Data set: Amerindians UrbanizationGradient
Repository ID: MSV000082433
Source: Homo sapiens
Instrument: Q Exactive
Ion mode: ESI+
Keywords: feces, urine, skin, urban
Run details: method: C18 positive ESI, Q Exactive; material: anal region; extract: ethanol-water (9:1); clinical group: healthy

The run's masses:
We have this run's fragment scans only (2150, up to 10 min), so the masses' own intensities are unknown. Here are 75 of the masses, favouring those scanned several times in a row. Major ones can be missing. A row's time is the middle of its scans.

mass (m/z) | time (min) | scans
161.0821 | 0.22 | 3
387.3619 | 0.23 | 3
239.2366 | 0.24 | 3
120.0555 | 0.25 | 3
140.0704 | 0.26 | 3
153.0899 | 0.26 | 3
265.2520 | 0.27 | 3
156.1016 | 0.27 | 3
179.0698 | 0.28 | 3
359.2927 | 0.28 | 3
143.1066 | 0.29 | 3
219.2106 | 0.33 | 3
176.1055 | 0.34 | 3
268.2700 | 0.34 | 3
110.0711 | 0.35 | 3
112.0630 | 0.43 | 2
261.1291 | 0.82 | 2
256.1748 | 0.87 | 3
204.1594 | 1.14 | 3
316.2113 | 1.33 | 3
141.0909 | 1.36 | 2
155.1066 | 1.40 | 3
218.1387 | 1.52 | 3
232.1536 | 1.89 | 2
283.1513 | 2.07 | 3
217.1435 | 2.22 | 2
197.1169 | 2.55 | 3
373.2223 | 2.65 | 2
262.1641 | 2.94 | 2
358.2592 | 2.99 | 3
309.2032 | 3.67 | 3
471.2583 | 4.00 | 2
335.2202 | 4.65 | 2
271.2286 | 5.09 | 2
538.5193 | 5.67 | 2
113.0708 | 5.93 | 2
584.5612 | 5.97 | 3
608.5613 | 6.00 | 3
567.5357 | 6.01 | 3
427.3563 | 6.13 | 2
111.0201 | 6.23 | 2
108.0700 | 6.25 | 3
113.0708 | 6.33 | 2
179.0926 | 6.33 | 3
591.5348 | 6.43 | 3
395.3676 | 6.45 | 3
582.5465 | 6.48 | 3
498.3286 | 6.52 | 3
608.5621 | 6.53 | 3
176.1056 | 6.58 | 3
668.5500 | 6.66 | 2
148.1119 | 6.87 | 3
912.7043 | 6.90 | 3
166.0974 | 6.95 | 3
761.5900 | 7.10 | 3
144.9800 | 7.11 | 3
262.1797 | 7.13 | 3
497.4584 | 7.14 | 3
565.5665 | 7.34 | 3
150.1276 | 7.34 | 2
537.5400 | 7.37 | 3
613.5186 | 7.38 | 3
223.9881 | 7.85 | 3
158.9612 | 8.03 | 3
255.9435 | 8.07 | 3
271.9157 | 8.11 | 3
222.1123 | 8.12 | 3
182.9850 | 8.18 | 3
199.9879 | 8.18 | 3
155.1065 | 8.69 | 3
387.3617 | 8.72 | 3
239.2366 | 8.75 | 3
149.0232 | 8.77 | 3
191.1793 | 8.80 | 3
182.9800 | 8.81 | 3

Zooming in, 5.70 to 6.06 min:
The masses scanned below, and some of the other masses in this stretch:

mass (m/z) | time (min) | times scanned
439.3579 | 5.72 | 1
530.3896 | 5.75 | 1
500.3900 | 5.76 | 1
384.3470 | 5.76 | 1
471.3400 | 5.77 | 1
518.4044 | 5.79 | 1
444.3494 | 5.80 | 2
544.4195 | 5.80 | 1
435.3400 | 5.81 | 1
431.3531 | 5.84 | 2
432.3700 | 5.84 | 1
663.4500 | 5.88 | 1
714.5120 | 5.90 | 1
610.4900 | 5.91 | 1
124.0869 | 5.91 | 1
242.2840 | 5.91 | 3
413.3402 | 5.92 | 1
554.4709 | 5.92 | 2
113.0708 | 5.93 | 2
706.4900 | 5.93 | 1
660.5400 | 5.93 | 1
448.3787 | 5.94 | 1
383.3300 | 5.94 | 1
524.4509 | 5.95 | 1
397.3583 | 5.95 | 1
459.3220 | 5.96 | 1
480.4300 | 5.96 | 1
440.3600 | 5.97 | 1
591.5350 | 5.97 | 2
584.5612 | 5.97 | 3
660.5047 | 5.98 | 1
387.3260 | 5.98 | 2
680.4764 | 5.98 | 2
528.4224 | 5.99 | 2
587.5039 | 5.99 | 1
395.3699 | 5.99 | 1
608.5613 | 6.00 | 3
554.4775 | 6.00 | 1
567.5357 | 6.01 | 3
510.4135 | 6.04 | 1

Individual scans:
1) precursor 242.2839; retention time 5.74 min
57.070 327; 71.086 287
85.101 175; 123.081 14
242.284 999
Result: The ion is C16H36N+. (p = 1.00). Likely class: Organonitrogen compounds. May be an in-source fragment.
Peaks:
m/z 57.070 C4H9+
m/z 71.086 C5H11+
m/z 85.101 C6H13+
m/z 242.284 C16H36N+ (precursor)

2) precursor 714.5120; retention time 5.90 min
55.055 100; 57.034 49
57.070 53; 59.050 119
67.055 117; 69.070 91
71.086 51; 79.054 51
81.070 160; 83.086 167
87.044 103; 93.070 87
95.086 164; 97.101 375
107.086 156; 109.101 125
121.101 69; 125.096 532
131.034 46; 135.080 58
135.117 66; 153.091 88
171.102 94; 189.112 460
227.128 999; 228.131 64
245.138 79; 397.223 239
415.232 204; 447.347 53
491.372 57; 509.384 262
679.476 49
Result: Ion formula probably C39H72NO10+.
Peaks:
m/z 55.055 C4H7+
m/z 57.034 C3H5O+
m/z 57.070 C4H9+
m/z 59.050 C3H7O+
m/z 67.055 C5H7+
m/z 69.070 C5H9+
m/z 71.086 C5H11+
m/z 79.054 C6H7+
m/z 81.070 C6H9+
m/z 83.086 C6H11+
m/z 87.044 C4H7O2+
m/z 93.070 C7H9+
m/z 95.086 C7H11+
m/z 97.101 C7H13+
m/z 107.086 C8H11+
m/z 109.101 C8H13+
m/z 125.096 C8H13O+
m/z 131.034 C5H7O4+
m/z 135.080 C9H11O+
m/z 135.117 C10H15+
m/z 153.091 C9H13O2+
m/z 171.102 C9H15O3+
m/z 189.112 C9H17O4+
m/z 227.128 C12H19O4+
m/z 245.138 C12H21O5+
m/z 397.223 C21H33O7+
m/z 415.232 C21H35O8+
m/z 447.347 C28H47O4+
m/z 491.372 C30H51O5+
m/z 509.384 C30H53O6+
m/z 679.476 C39H67O9+ loss of H2O + NH3

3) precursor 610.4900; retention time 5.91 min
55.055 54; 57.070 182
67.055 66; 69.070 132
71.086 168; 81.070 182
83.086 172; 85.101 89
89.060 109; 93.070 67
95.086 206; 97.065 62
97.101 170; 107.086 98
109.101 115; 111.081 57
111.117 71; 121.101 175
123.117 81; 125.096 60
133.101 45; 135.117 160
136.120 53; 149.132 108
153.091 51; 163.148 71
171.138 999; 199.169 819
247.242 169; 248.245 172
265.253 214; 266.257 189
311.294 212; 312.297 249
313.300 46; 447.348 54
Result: Ion formula probably C32H68NO9+. (p = 0.59).
Ranked candidates for C32H64O9 [M+NH4]+:
CCCCCCCCCC(=O)OCCOCCOCCOCCOCCOCCOCCOCCCCCCCC: 0.29
CCCCCCCCCCOCCOCCOCCOCCOCCOCCOCCOC(=O)CCCCCCC: 0.18
none of these: 0.53
Peaks:
m/z 55.055 C4H7+
m/z 57.070 C4H9+
m/z 67.055 C5H7+
m/z 69.070 C5H9+
m/z 71.086 C5H11+
m/z 81.070 C6H9+
m/z 83.086 C6H11+
m/z 85.101 C6H13+
m/z 93.070 C7H9+
m/z 95.086 C7H11+
m/z 97.065 C6H9O+
m/z 97.101 C7H13+
m/z 107.086 C8H11+
m/z 109.101 C8H13+
m/z 111.081 C7H11O+
m/z 111.117 C8H15+
m/z 123.117 C9H15+
m/z 125.096 C8H13O+
m/z 135.117 C10H15+
m/z 149.132 C11H17+
m/z 153.091 C9H13O2+
m/z 163.148 C12H19+
m/z 171.138 C10H19O2+
m/z 199.169 C12H23O2+
m/z 247.242 C18H31+
m/z 265.253 C18H33O+
m/z 311.294 C20H39O2+

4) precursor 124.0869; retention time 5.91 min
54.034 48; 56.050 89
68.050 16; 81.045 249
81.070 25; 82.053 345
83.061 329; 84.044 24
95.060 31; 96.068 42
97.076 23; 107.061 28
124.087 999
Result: The ion is C6H10N3+. (p = 1.00).
Peaks:
m/z 54.034 C3H4N+ loss of C3H6N2
m/z 56.050 C3H6N+ loss of C3H4N2
m/z 68.050 C4H6N+ loss of C2H4N2
m/z 81.045 C4H5N2+ loss of C2H5N
m/z 83.061 C4H7N2+ loss of C2H3N
m/z 95.060 C5H7N2+ loss of CH3N
m/z 97.076 C5H9N2+ loss of HCN
m/z 107.061 C6H7N2+ loss of NH3
m/z 124.087 C6H10N3+ (precursor)

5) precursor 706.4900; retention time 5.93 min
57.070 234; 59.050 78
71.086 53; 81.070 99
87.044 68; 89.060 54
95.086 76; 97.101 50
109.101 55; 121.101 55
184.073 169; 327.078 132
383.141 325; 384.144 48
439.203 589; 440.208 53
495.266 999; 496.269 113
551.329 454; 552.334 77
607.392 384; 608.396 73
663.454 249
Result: Small ions: 109.101 C8H13+, 95.086 C7H11+, 89.060 C4H9O2+, 87.044 C4H7O2+, 81.070 C6H9+, 71.086 C5H11+, 59.050 C3H7O+, 57.070 C4H9+. Tentative formulas, best first: C37H74NO7P2+ 0.12. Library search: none.

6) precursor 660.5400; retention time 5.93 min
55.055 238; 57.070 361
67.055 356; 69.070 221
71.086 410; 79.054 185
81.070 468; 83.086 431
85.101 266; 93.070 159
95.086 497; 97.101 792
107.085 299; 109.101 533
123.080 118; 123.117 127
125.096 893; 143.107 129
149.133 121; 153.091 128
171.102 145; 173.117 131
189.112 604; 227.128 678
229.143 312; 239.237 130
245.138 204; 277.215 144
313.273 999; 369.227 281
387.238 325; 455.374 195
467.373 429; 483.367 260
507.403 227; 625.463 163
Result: Ion formula probably C37H74NO8+.
Peaks:
m/z 55.055 C4H7+
m/z 57.070 C4H9+
m/z 67.055 C5H7+
m/z 69.070 C5H9+
m/z 71.086 C5H11+
m/z 79.054 C6H7+
m/z 81.070 C6H9+
m/z 83.086 C6H11+
m/z 85.101 C6H13+
m/z 93.070 C7H9+
m/z 95.086 C7H11+
m/z 97.101 C7H13+
m/z 107.085 C8H11+
m/z 109.101 C8H13+
m/z 123.080 C8H11O+
m/z 123.117 C9H15+
m/z 125.096 C8H13O+
m/z 143.107 C8H15O2+
m/z 149.133 C11H17+
m/z 153.091 C9H13O2+
m/z 171.102 C9H15O3+
m/z 173.117 C9H17O3+
m/z 189.112 C9H17O4+
m/z 227.128 C12H19O4+
m/z 229.143 C12H21O4+
m/z 239.237 C16H31O+
m/z 245.138 C12H21O5+
m/z 277.215 C18H29O2+
m/z 313.273 C19H37O3+
m/z 455.374 C27H51O5+

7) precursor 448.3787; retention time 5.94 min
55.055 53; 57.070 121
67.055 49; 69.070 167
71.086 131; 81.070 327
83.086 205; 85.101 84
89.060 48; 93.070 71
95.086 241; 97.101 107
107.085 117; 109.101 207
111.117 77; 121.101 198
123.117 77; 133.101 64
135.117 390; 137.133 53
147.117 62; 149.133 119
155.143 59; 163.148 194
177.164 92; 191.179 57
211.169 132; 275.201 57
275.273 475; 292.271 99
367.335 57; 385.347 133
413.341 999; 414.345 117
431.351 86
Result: Ion formula probably C28H50NO3+. (p = 0.77).
Peaks:
m/z 55.055 C4H7+
m/z 57.070 C4H9+
m/z 67.055 C5H7+
m/z 69.070 C5H9+
m/z 71.086 C5H11+
m/z 81.070 C6H9+
m/z 83.086 C6H11+
m/z 85.101 C6H13+
m/z 93.070 C7H9+
m/z 95.086 C7H11+
m/z 97.101 C7H13+
m/z 107.085 C8H11+
m/z 109.101 C8H13+
m/z 111.117 C8H15+
m/z 123.117 C9H15+
m/z 135.117 C10H15+
m/z 137.133 C10H17+
m/z 147.117 C11H15+
m/z 149.133 C11H17+
m/z 155.143 C10H19O+
m/z 163.148 C12H19+
m/z 177.164 C13H21+
m/z 191.179 C14H23+
m/z 211.169 C13H23O2+
m/z 275.201 C18H27O2+
m/z 275.273 C20H35+
m/z 367.335 C27H43+
m/z 385.347 C27H45O+ loss of CH5NO2
m/z 413.341 C28H45O2+ loss of H2O + NH3
m/z 431.351 C28H47O3+ loss of NH3

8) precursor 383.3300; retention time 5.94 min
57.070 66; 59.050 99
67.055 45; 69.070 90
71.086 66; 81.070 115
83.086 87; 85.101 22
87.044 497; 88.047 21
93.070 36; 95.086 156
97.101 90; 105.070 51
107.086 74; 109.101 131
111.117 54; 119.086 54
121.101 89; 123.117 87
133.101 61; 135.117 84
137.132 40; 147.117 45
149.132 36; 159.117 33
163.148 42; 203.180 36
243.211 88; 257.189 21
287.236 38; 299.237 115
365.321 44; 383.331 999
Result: Ion formula probably C27H43O+. Another ion of the same compound would help confirm this. (p = 0.78).
Peaks:
m/z 57.070 C4H9+
m/z 59.050 C3H7O+
m/z 67.055 C5H7+
m/z 69.070 C5H9+
m/z 71.086 C5H11+
m/z 81.070 C6H9+
m/z 83.086 C6H11+
m/z 85.101 C6H13+
m/z 93.070 C7H9+
m/z 95.086 C7H11+
m/z 97.101 C7H13+
m/z 105.070 C8H9+
m/z 107.086 C8H11+
m/z 109.101 C8H13+
m/z 111.117 C8H15+
m/z 119.086 C9H11+
m/z 123.117 C9H15+
m/z 135.117 C10H15+
m/z 137.132 C10H17+
m/z 147.117 C11H15+
m/z 149.132 C11H17+
m/z 159.117 C12H15+
m/z 163.148 C12H19+
m/z 203.180 C15H23+
m/z 243.211 C18H27+
m/z 257.189 C18H25O+
m/z 287.236 C20H31O+ loss of C7H12
m/z 299.237 C21H31O+ loss of C6H12
m/z 365.321 C27H41+ loss of H2O
m/z 383.331 C27H43O+ (precursor)

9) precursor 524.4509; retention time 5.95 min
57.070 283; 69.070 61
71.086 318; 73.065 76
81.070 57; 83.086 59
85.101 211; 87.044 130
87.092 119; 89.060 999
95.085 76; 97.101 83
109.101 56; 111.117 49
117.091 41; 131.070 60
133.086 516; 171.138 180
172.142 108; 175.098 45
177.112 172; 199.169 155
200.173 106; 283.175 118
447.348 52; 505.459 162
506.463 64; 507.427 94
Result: Likely formula C28H58O7 ([M+NH4]+, ion C28H62NO7+). (p = 0.95). Likely class: Organooxygen compounds.
Ranked candidates for C28H58O7 [M+NH4]+:
CCCCCCCCCCCCCCCCOCCOCCOCCOCCOCCOCCO: 0.49
none of these: 0.51
Peaks:
m/z 57.070 C4H9+
m/z 69.070 C5H9+
m/z 71.086 C5H11+
m/z 73.065 C4H9O+
m/z 81.070 C6H9+
m/z 83.086 C6H11+
m/z 85.101 C6H13+
m/z 87.044 C4H7O2+
m/z 95.085 C7H11+
m/z 97.101 C7H13+
m/z 109.101 C8H13+
m/z 111.117 C8H15+
m/z 117.091 C6H13O2+
m/z 131.070 C6H11O3+
m/z 171.138 C10H19O2+
m/z 175.098 C8H15O4+
m/z 199.169 C12H23O2+
m/z 283.175 C12H27O7+
m/z 507.427 C28H59O7+ loss of NH3

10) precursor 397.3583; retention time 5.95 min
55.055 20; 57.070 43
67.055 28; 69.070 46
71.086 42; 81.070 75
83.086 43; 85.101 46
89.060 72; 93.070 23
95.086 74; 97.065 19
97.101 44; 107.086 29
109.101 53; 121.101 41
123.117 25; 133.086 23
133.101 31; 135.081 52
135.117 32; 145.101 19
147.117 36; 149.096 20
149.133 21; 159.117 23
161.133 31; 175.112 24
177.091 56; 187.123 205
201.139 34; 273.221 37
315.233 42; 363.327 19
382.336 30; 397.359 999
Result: Small ions: 161.133 C12H17+, 159.117 C12H15+, 149.133 C11H17+, 147.117 C11H15+, 145.101 C11H13+, 135.117 C10H15+, 123.117 C9H15+, 109.101 C8H13+, 107.086 C8H11+, 97.101 C7H13+, 95.086 C7H11+, 93.070 C7H9+, 89.060 C4H9O2+, 85.101 C6H13+, 83.086 C6H11+, 81.070 C6H9+, 71.086 C5H11+, 69.070 C5H9+, 67.055 C5H7+, 57.070 C4H9+, 55.055 C4H7+. No formula scored well. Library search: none.

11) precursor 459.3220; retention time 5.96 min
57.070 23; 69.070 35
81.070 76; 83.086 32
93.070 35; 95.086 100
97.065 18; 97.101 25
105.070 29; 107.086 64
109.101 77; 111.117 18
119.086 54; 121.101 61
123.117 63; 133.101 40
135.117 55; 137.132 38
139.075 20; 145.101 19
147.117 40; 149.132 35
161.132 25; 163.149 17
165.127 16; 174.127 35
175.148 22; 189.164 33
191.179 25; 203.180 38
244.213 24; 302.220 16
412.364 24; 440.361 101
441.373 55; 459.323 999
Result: Ion formula probably C30H44NaO2+. Another ion of the same compound would help confirm this. (p = 0.84).
Peaks:
m/z 57.070 C4H9+
m/z 69.070 C5H9+
m/z 81.070 C6H9+
m/z 83.086 C6H11+
m/z 93.070 C7H9+
m/z 95.086 C7H11+
m/z 97.065 C6H9O+
m/z 97.101 C7H13+
m/z 105.070 C8H9+
m/z 107.086 C8H11+
m/z 109.101 C8H13+
m/z 111.117 C8H15+
m/z 119.086 C9H11+
m/z 123.117 C9H15+
m/z 135.117 C10H15+
m/z 137.132 C10H17+
m/z 139.075 C8H11O2+
m/z 145.101 C11H13+
m/z 147.117 C11H15+
m/z 149.132 C11H17+
m/z 161.132 C12H17+
m/z 163.149 C12H19+
m/z 165.127 C11H17O+
m/z 175.148 C13H19+
m/z 189.164 C14H21+
m/z 191.179 C14H23+
m/z 203.180 C15H23+
m/z 459.323 C30H44NaO2+ (precursor)

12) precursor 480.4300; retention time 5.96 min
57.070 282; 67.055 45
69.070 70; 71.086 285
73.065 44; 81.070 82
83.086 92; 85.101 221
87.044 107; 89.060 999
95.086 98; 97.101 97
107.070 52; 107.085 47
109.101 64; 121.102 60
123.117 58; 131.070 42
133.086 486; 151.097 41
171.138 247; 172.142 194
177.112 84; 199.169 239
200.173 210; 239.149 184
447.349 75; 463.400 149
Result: Small ions: 123.117 C9H15+, 109.101 C8H13+, 107.070 C4H11O3+, 97.101 C7H13+, 95.086 C7H11+, 89.060 C4H9O2+, 87.044 C4H7O2+, 85.101 C6H13+, 83.086 C6H11+, 81.070 C6H9+, 71.086 C5H11+, 69.070 C5H9+, 57.070 C4H9+. No formula scored well. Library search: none.

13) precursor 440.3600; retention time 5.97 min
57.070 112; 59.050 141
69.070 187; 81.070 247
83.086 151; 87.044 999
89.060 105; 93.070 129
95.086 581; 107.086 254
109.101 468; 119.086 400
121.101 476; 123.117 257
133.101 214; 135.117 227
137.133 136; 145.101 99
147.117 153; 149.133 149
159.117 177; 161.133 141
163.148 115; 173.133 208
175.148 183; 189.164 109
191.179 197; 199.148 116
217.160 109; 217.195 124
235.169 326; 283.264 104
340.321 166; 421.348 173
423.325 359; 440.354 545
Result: Small ions: 173.133 C13H17+, 163.148 C12H19+, 161.133 C12H17+, 159.117 C12H15+, 149.133 C11H17+, 147.117 C11H15+, 145.101 C11H13+, 137.133 C10H17+, 135.117 C10H15+, 123.117 C9H15+, 119.086 C9H11+, 109.101 C8H13+, 107.086 C8H11+, 95.086 C7H11+, 93.070 C7H9+, 89.060 C4H9O2+, 87.044 C4H7O2+, 83.086 C6H11+, 81.070 C6H9+, 69.070 C5H9+, 59.050 C3H7O+, 57.070 C4H9+. No formula scored well. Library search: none.

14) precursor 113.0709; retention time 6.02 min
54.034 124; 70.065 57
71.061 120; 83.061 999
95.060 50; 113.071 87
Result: The ion is C5H9N2O+. (p = 1.00).
Ranked candidates for C5H8N2O [M+H]+:
2H-pyrimidin-1-ylmethanol, OCN1C=CC=NC1: 0.24
N#CCCN1COC1 (in silico): 0.03
none of these: 0.73
Peaks:
m/z 54.034 C3H4N+ loss of C2H5NO
m/z 70.065 C4H8N+ loss of HNCO
m/z 71.061 C3H7N2+ loss of C2H2O
m/z 83.061 C4H7N2+ loss of CH2O
m/z 95.060 C5H7N2+ loss of H2O
m/z 113.071 C5H9N2O+ (precursor)

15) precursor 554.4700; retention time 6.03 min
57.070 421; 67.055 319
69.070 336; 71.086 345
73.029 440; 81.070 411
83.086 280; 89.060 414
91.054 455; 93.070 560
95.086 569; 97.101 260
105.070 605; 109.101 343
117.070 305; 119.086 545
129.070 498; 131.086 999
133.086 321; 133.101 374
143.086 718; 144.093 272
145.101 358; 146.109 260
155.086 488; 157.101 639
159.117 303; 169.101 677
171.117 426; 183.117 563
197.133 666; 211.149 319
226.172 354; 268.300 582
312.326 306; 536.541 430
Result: Small ions: 171.117 C13H15+, 169.101 C13H13+, 159.117 C12H15+, 157.101 C12H13+, 155.086 C12H11+, 145.101 C11H13+, 143.086 C11H11+, 131.086 C10H11+, 129.070 C10H9+, 119.086 C9H11+, 117.070 C9H9+, 109.101 C8H13+, 105.070 C8H9+, 97.101 C7H13+, 95.086 C7H11+, 93.070 C7H9+, 91.054 C7H7+, 89.060 C4H9O2+, 83.086 C6H11+, 81.070 C6H9+, 73.029 C3H5O2+, 71.086 C5H11+, 69.070 C5H9+, 67.055 C5H7+, 57.070 C4H9+. No formula scored well. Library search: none.

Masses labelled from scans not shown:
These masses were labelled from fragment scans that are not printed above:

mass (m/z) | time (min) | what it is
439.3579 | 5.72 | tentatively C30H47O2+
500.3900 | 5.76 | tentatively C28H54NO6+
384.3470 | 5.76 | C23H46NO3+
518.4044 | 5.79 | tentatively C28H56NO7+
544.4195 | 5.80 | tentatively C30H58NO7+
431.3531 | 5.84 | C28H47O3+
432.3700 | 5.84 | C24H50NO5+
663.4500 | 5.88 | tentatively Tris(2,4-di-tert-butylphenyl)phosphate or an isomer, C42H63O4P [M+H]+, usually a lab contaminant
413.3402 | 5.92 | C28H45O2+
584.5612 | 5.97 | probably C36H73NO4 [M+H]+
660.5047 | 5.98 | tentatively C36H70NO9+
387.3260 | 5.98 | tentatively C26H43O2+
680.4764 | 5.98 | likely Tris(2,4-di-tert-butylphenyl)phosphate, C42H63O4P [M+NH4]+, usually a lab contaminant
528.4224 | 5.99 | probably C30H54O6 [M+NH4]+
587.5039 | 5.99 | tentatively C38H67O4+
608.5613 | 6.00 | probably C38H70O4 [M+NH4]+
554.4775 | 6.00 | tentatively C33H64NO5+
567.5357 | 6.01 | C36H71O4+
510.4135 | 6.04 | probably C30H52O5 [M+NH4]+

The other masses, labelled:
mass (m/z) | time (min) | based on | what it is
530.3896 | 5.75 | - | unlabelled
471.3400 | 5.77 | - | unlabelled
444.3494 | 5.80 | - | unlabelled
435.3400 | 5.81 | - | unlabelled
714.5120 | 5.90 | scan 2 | tentatively C39H72NO10+
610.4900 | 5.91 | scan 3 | tentatively C32H68NO9+
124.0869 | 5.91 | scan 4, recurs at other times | C6H10N3+ (perhaps background, or a peak's tail)
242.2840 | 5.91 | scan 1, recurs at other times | C16H36N+ (perhaps background, or a peak's tail)
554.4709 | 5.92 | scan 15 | unlabelled
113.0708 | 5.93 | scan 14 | C5H9N2O+
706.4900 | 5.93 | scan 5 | unlabelled
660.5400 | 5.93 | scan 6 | tentatively C37H74NO8+
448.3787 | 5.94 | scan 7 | tentatively C28H50NO3+
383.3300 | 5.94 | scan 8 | tentatively C27H43O+
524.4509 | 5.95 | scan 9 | probably C28H58O7 [M+NH4]+
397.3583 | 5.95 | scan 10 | unlabelled
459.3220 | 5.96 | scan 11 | tentatively C30H44NaO2+
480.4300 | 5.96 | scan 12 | unlabelled
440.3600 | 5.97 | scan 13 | unlabelled
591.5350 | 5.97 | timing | probably [M+H]+ of the molecule that gives 608.5613 (C38H70O4)
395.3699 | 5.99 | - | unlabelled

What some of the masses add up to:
- At 6.00 min, 2 masses probably come from one molecule, C38H70O4: 608.5613 [M+NH4]+ and 591.5350 [M+H]+.